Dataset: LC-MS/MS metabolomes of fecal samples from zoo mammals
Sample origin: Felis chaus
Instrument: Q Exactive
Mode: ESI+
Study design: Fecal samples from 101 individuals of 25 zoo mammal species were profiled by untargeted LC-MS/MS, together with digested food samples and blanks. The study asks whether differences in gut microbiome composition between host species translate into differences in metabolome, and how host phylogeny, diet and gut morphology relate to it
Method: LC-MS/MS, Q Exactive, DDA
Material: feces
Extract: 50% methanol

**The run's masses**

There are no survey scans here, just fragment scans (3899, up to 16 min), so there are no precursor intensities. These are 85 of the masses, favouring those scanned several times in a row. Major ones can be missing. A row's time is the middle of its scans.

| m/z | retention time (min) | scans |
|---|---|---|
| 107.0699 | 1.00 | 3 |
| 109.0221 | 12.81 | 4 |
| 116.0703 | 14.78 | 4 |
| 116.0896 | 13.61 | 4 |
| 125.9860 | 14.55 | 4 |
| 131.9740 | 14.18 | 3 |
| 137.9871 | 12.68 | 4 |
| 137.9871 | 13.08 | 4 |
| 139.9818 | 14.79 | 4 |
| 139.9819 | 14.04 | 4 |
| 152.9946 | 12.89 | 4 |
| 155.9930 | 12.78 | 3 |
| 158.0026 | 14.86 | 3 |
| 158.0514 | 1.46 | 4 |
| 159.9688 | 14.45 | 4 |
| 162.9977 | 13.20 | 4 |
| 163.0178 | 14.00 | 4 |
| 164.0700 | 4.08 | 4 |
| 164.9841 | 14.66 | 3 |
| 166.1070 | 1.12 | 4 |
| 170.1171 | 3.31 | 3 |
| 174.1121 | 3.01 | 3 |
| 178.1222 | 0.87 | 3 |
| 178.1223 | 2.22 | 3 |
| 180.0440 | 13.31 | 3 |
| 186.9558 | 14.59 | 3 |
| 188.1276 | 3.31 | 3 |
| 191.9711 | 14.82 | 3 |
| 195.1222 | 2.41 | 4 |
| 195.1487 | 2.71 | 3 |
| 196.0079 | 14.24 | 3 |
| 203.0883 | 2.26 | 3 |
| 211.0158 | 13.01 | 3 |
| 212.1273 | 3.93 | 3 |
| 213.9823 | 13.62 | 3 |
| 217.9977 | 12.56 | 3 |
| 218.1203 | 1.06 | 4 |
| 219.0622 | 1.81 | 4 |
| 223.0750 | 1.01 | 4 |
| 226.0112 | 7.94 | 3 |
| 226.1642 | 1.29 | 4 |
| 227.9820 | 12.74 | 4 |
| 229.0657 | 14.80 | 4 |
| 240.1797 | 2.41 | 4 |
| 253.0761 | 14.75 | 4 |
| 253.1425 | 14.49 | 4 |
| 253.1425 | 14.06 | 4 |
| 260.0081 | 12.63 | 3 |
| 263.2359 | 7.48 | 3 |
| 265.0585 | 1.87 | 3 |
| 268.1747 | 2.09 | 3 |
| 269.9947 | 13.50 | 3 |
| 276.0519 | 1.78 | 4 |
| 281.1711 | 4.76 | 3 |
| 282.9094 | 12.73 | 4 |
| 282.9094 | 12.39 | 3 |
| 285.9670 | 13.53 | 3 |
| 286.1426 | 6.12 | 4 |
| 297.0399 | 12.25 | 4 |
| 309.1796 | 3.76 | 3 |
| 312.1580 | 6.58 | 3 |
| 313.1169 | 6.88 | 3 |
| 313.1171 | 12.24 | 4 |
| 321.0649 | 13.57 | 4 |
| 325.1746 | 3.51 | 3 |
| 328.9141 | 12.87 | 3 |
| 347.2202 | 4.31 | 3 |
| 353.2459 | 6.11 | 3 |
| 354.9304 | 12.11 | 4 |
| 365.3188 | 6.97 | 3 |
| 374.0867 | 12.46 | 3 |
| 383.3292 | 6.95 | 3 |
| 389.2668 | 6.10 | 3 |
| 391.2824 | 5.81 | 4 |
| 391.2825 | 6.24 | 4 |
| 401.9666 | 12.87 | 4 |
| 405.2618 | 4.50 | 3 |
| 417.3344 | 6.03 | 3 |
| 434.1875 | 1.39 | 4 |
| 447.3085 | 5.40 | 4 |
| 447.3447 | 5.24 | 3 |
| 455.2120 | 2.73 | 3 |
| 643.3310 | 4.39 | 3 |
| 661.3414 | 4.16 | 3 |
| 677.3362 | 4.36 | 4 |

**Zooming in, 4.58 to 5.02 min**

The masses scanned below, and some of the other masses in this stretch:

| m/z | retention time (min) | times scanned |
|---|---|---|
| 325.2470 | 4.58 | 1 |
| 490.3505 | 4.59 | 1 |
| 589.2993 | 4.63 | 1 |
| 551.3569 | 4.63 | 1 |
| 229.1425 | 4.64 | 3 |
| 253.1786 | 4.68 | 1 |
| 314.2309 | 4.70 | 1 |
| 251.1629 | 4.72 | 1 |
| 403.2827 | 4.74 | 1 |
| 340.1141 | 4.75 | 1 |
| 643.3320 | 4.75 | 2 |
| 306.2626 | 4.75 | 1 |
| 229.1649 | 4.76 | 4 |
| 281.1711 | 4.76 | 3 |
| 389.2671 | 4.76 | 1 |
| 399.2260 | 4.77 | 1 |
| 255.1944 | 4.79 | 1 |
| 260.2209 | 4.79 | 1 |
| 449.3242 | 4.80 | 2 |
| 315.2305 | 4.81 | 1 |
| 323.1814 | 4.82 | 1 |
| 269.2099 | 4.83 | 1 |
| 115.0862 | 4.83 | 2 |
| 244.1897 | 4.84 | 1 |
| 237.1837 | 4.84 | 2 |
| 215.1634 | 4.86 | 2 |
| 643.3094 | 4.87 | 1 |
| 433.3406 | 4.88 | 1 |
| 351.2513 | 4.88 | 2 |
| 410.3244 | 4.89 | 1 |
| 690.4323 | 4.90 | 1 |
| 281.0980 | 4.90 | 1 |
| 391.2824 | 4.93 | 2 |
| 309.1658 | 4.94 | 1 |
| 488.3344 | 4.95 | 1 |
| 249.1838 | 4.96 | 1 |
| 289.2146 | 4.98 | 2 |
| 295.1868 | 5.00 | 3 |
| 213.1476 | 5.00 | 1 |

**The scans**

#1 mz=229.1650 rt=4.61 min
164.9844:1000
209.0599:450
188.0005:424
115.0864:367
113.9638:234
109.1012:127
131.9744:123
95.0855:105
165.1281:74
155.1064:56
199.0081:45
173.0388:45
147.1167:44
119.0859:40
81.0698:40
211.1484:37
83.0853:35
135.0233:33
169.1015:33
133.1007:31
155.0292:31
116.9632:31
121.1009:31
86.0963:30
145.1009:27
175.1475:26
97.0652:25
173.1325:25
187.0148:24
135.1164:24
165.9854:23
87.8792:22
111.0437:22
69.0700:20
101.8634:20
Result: Composition C10H21N4O2+; not identified further. A better scan would help confirm this. Some main peaks are unassigned, so the spectrum may be mixed.

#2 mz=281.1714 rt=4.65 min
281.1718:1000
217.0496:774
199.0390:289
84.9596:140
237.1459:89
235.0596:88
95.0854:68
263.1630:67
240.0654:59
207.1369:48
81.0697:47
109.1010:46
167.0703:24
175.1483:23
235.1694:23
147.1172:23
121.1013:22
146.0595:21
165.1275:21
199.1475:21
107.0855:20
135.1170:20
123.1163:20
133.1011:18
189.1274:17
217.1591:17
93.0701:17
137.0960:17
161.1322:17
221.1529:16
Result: Tentative composition C14H26NaO4+. The call may need more than this one scan. Some main peaks are unassigned, so the spectrum may be mixed.

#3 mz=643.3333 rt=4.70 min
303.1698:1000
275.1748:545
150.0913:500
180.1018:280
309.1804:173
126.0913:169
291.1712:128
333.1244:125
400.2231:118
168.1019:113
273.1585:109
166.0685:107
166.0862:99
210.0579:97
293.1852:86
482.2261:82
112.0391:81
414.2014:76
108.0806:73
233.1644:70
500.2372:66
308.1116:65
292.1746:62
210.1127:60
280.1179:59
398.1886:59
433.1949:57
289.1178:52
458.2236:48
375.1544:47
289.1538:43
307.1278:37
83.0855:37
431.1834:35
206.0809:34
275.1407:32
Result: Small ions: 168.1019 C9H14NO2+, 150.0913 C9H12NO+, 126.0913 C7H12NO+, 112.0391 C5H6NO2+, 108.0806 C7H10N+.

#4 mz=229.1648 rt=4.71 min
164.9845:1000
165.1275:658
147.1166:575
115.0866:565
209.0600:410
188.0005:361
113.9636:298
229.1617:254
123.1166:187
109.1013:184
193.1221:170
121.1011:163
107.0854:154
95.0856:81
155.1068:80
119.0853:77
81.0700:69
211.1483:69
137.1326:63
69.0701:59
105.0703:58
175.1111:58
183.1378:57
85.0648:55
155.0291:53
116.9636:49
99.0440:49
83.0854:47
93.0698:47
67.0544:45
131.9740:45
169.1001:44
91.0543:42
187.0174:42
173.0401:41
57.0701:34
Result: Composition C10H21N4O2+; not identified further. A better scan would help confirm this.

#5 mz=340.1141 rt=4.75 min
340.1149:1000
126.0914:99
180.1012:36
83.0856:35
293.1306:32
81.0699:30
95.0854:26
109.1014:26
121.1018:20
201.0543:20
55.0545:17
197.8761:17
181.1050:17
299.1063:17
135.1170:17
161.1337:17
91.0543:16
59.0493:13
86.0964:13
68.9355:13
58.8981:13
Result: Formula candidates: C12H23NO8P+, score 0.43. Small ions: 135.1170 C10H15+, 126.0914 C7H12NO+, 109.1014 C8H13+, 95.0854 C7H11+, 91.0543 C7H7+, 86.0964 C5H12N+, 83.0856 C6H11+, 81.0699 C6H9+, 59.0493 C3H7O+, 55.0545 C4H7+. Often a marker: 91.0543 (benzyl or tropylium); isomers are possible.

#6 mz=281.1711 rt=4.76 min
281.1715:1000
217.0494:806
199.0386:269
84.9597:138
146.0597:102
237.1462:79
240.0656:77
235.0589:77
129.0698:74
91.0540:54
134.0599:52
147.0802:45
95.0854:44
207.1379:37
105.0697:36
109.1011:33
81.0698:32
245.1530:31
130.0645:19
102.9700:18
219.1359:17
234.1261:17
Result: Tentative composition C14H26NaO4+. The call may need more than this one scan. Some main peaks are unassigned, so the spectrum may be mixed.

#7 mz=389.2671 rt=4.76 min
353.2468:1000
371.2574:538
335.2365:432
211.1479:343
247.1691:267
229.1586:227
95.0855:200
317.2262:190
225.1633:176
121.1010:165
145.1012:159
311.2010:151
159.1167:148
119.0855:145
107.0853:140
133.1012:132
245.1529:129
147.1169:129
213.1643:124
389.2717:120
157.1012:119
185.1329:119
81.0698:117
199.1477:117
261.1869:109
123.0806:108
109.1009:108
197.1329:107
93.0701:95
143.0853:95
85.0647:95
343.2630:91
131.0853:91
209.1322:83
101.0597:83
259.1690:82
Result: Likely formula C24H40O6 ([M+H-2H2O]+, ion C24H37O4+).
Peak formulas, by exact mass: 81.0698 C6H9+ | 85.0647 C5H9O+ | 93.0701 C7H9+ | 95.0855 C7H11+ | 101.0597 C5H9O2+ | 107.0853 C8H11+ | 109.1009 C8H13+ | 119.0855 C9H11+ | 121.1010 C9H13+ | 123.0806 C8H11O+ | 131.0853 C10H11+ | 133.1012 C10H13+ | 143.0853 C11H11+ | 145.1012 C11H13+ | 147.1169 C11H15+ | 157.1012 C12H13+ | 159.1167 C12H15+ | 185.1329 C14H17+ | 197.1329 C15H17+ | 199.1477 C15H19+ | 209.1322 C16H17+ | 211.1479 C16H19+ | 213.1643 C16H21+ | 225.1633 C17H21+ | 229.1586 C16H21O+ | 245.1529 C16H21O2+ | 247.1691 C16H23O2+ | 259.1690 C17H23O2+ | 311.2010 C21H27O2+ | 317.2262 C24H29+ | 335.2365 C24H31O+ loss of 3 H2O | 343.2630 C23H35O2+ loss of CH2O2 | 353.2468 C24H33O2+ loss of 2 H2O | 371.2574 C24H35O3+ loss of H2O | 389.2717 precursor
Ranked candidates: 3beta,7alpha,12alpha-Trihydroxychol-5-en-24-oic Acid, CC(CCC(=O)O)C1CCC2C3C(O)C=C4CC(O)CCC4(C)C3CC(O)C12C as [M+H-H2O]+: 0.11 | CC(CCC(=O)O)C1CCC2C3C(O)C(O)C4CC(O)CCC4(C)C3CC(O)C12C as [M+H-2H2O]+: 0.05 | CC(CCC(=O)O)C1CCC2C3C(=O)C(O)C4CC(O)CCC4(C)C3CCC12C as [M+H-H2O]+: 0.04 | other: 0.80

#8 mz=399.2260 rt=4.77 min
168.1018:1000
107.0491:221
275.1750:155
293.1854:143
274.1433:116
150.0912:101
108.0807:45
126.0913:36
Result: Likely formula C23H30N2O4 ([M+H]+, ion C23H31N2O4+).
Peak formulas, by exact mass: 107.0491 C7H7O+ | 108.0807 C7H10N+ | 150.0912 C9H12NO+ | 168.1018 C9H14NO2+ | 274.1433 C16H20NO3+ | 275.1750 C16H23N2O2+ | 293.1854 C16H25N2O3+

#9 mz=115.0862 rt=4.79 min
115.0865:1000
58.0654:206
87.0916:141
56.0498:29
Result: Tentatively 1,3-Dimethyl-2-imidazolidinone, CN1CCN(C)C1=O (C5H10N2O, [M+H]+).
Peak formulas, by exact mass: 56.0498 C3H6N+ loss of C2H5NO | 58.0654 C3H8N+ loss of C2H3NO | 87.0916 C4H11N2+ loss of CO | 115.0865 precursor
Ranked candidates for C5H10N2O [M+H]+: 1,3-Dimethyl-2-imidazolidinone, CN1CCN(C)C1=O: 0.68 | 1-methylpiperazin-2-one, CN1CCNCC1=O: 0.07 | other: 0.25

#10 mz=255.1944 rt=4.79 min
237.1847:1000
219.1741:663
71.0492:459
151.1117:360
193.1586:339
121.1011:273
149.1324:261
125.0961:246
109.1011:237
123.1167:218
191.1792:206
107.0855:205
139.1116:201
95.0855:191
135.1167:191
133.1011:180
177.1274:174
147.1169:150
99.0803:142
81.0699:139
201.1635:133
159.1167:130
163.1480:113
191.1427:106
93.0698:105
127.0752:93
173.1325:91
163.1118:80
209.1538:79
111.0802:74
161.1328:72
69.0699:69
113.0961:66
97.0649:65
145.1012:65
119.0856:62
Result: Composition C15H27O3+; not identified further.
Peak formulas, by exact mass: 69.0699 C5H9+ | 71.0492 C4H7O+ | 81.0699 C6H9+ | 93.0698 C7H9+ | 95.0855 C7H11+ | 97.0649 C6H9O+ | 99.0803 C6H11O+ | 107.0855 C8H11+ | 109.1011 C8H13+ | 111.0802 C7H11O+ | 113.0961 C7H13O+ | 119.0856 C9H11+ | 121.1011 C9H13+ | 123.1167 C9H15+ | 125.0961 C8H13O+ | 127.0752 C7H11O2+ | 133.1011 C10H13+ | 135.1167 C10H15+ | 139.1116 C9H15O+ | 149.1324 C11H17+ | 151.1117 C10H15O+ | 159.1167 C12H15+ | 161.1328 C12H17+ | 163.1480 C12H19+ loss of C3H8O3 | 173.1325 C13H17+ | 177.1274 C12H17O+ | 191.1427 C13H19O+ | 191.1792 C14H23+ loss of CH2O2 + H2O | 193.1586 C13H21O+ loss of C2H6O2 | 201.1635 C15H21+ loss of 3 H2O | 209.1538 C13H21O2+ loss of C2H6O | 219.1741 C15H23O+ loss of 2 H2O | 237.1847 C15H25O2+ loss of H2O

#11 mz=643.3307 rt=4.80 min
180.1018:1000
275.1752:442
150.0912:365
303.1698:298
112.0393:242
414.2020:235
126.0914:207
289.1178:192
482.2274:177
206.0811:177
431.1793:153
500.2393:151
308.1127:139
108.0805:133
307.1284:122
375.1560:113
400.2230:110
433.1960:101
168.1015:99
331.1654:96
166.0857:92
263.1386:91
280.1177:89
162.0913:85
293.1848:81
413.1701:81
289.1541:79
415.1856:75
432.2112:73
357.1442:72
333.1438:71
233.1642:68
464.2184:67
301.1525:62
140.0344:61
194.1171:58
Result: Formula candidates: C33H47N4O9+, score 0.11. Small ions: 150.0912 C9H12NO+, 140.0344 C6H6NO3+, 126.0914 C7H12NO+, 112.0393 C5H6NO2+, 108.0805 C7H10N+.

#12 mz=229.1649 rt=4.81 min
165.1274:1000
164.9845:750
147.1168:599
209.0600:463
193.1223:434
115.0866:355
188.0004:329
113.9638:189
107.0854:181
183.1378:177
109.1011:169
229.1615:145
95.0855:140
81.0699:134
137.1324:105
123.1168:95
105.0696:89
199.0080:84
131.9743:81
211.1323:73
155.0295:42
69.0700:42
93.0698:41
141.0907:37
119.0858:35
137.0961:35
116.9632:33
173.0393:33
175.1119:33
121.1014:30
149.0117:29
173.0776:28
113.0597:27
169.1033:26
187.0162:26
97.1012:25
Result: Composition C10H21N4O2+; not identified further. A better scan would help confirm this.

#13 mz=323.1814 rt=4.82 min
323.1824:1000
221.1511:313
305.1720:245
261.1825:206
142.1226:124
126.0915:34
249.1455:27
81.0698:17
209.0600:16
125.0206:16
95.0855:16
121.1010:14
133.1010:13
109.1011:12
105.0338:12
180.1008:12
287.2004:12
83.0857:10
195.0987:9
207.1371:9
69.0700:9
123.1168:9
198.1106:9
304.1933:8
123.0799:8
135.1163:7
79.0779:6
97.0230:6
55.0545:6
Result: Likely formula C16H28O5 ([M+Na]+, ion C16H28NaO5+).
Peak formulas, by exact mass: 81.0698 C6H9+ | 95.0855 C7H11+ | 121.1010 C9H13+ | 125.0206 C4H6NaO3+ | 133.1010 C10H13+ | 221.1511 C12H22NaO2+ | 249.1455 C13H22NaO3+ loss of C3H6O2 | 261.1825 C15H26NaO2+ loss of CH2O3 | 305.1720 C16H26NaO4+ loss of H2O | 323.1824 precursor

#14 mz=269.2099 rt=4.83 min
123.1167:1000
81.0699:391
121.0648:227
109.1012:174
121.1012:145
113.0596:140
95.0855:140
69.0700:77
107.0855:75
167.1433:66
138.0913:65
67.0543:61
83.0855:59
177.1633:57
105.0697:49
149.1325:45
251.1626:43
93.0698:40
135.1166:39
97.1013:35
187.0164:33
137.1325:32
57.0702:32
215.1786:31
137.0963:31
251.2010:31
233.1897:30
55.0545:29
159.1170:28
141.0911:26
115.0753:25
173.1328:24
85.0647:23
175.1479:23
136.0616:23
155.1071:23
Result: Composition C16H29O3+; not identified further.
Peak formulas, by exact mass: 67.0543 C5H7+ | 69.0700 C5H9+ | 81.0699 C6H9+ | 83.0855 C6H11+ | 93.0698 C7H9+ | 95.0855 C7H11+ | 105.0697 C8H9+ | 107.0855 C8H11+ | 109.1012 C8H13+ | 113.0596 C6H9O2+ | 121.0648 C8H9O+ | 121.1012 C9H13+ | 123.1167 C9H15+ | 149.1325 C11H17+ | 167.1433 C11H19O+ | 177.1633 C13H21+ loss of C3H8O3
Ranked candidates for C16H28O3 [M+H]+: NP45, CC1(C)CCCC2(C)C1CCC(C)(O)C2CC(=O)O: 0.08 | COC(=O)C=C(C)CCC1C(C)(C)CCCC1(C)O: 0.03 | other: 0.89

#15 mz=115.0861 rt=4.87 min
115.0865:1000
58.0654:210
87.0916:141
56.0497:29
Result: Tentatively 1,3-Dimethyl-2-imidazolidinone, CN1CCN(C)C1=O (C5H10N2O, [M+H]+).
Peak formulas, by exact mass: 56.0497 C3H6N+ loss of C2H5NO | 58.0654 C3H8N+ loss of C2H3NO | 87.0916 C4H11N2+ loss of CO | 115.0865 precursor
Ranked candidates for C5H10N2O [M+H]+: 1,3-Dimethyl-2-imidazolidinone, CN1CCN(C)C1=O: 0.68 | 1-methylpiperazin-2-one, CN1CCNCC1=O: 0.07 | other: 0.25

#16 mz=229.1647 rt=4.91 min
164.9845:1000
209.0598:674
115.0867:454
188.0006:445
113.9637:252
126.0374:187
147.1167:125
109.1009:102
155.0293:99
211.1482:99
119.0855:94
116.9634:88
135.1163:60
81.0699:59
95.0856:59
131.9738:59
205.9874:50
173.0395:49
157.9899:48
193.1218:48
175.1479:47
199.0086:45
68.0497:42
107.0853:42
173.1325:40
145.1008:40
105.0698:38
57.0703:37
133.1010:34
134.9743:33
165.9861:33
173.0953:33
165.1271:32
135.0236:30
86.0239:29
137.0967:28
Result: Composition C10H21N4O2+; not identified further. A better scan would help confirm this. Some main peaks are unassigned, so the spectrum may be mixed.

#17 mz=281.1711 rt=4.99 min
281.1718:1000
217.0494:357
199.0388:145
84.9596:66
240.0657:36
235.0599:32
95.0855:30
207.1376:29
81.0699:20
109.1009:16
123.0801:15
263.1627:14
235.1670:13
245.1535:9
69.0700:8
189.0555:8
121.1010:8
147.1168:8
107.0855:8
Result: Tentative composition C14H26NaO4+. This ion alone may not settle the call.

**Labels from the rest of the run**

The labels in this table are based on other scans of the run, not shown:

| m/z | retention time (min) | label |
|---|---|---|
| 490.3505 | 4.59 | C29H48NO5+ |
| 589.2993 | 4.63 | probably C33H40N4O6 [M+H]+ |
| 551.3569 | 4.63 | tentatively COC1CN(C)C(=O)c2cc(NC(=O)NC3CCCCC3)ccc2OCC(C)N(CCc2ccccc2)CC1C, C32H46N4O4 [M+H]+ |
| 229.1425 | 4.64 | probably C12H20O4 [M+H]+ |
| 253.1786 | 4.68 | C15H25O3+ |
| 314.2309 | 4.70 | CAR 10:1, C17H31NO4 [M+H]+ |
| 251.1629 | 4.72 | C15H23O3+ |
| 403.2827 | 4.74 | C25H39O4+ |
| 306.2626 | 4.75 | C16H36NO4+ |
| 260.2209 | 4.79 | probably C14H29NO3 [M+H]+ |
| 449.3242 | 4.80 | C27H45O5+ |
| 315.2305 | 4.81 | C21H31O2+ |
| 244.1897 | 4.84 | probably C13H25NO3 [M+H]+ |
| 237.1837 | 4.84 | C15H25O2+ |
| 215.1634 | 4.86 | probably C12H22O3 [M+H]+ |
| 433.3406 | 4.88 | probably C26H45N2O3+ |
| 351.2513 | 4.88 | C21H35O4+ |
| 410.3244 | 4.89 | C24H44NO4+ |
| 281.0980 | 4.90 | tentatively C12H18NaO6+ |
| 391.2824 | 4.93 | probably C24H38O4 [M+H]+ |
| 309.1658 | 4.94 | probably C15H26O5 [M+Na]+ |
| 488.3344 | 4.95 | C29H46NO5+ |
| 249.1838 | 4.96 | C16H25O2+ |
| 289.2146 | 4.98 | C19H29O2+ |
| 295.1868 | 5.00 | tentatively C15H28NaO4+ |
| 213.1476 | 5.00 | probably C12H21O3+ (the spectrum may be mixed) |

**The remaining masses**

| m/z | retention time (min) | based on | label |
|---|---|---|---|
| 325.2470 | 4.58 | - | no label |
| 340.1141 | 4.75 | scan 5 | no label |
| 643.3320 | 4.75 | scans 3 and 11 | no label |
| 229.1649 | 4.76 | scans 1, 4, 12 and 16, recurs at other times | probably C10H21N4O2+ (the spectrum may be mixed) (perhaps background, or a peak's tail) |
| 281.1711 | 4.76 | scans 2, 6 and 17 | tentatively C14H26NaO4+ (the spectrum may be mixed) |
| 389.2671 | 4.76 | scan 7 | probably C24H40O6 [M+H-2H2O]+ |
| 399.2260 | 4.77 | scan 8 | probably C23H30N2O4 [M+H]+ |
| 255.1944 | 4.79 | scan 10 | C15H27O3+ |
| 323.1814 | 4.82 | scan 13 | probably C16H28O5 [M+Na]+ |
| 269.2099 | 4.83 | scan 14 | C16H29O3+ |
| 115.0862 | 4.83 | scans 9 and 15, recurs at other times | tentatively 1,3-Dimethyl-2-imidazolidinone, C5H10N2O [M+H]+ (perhaps background, or a peak's tail) |
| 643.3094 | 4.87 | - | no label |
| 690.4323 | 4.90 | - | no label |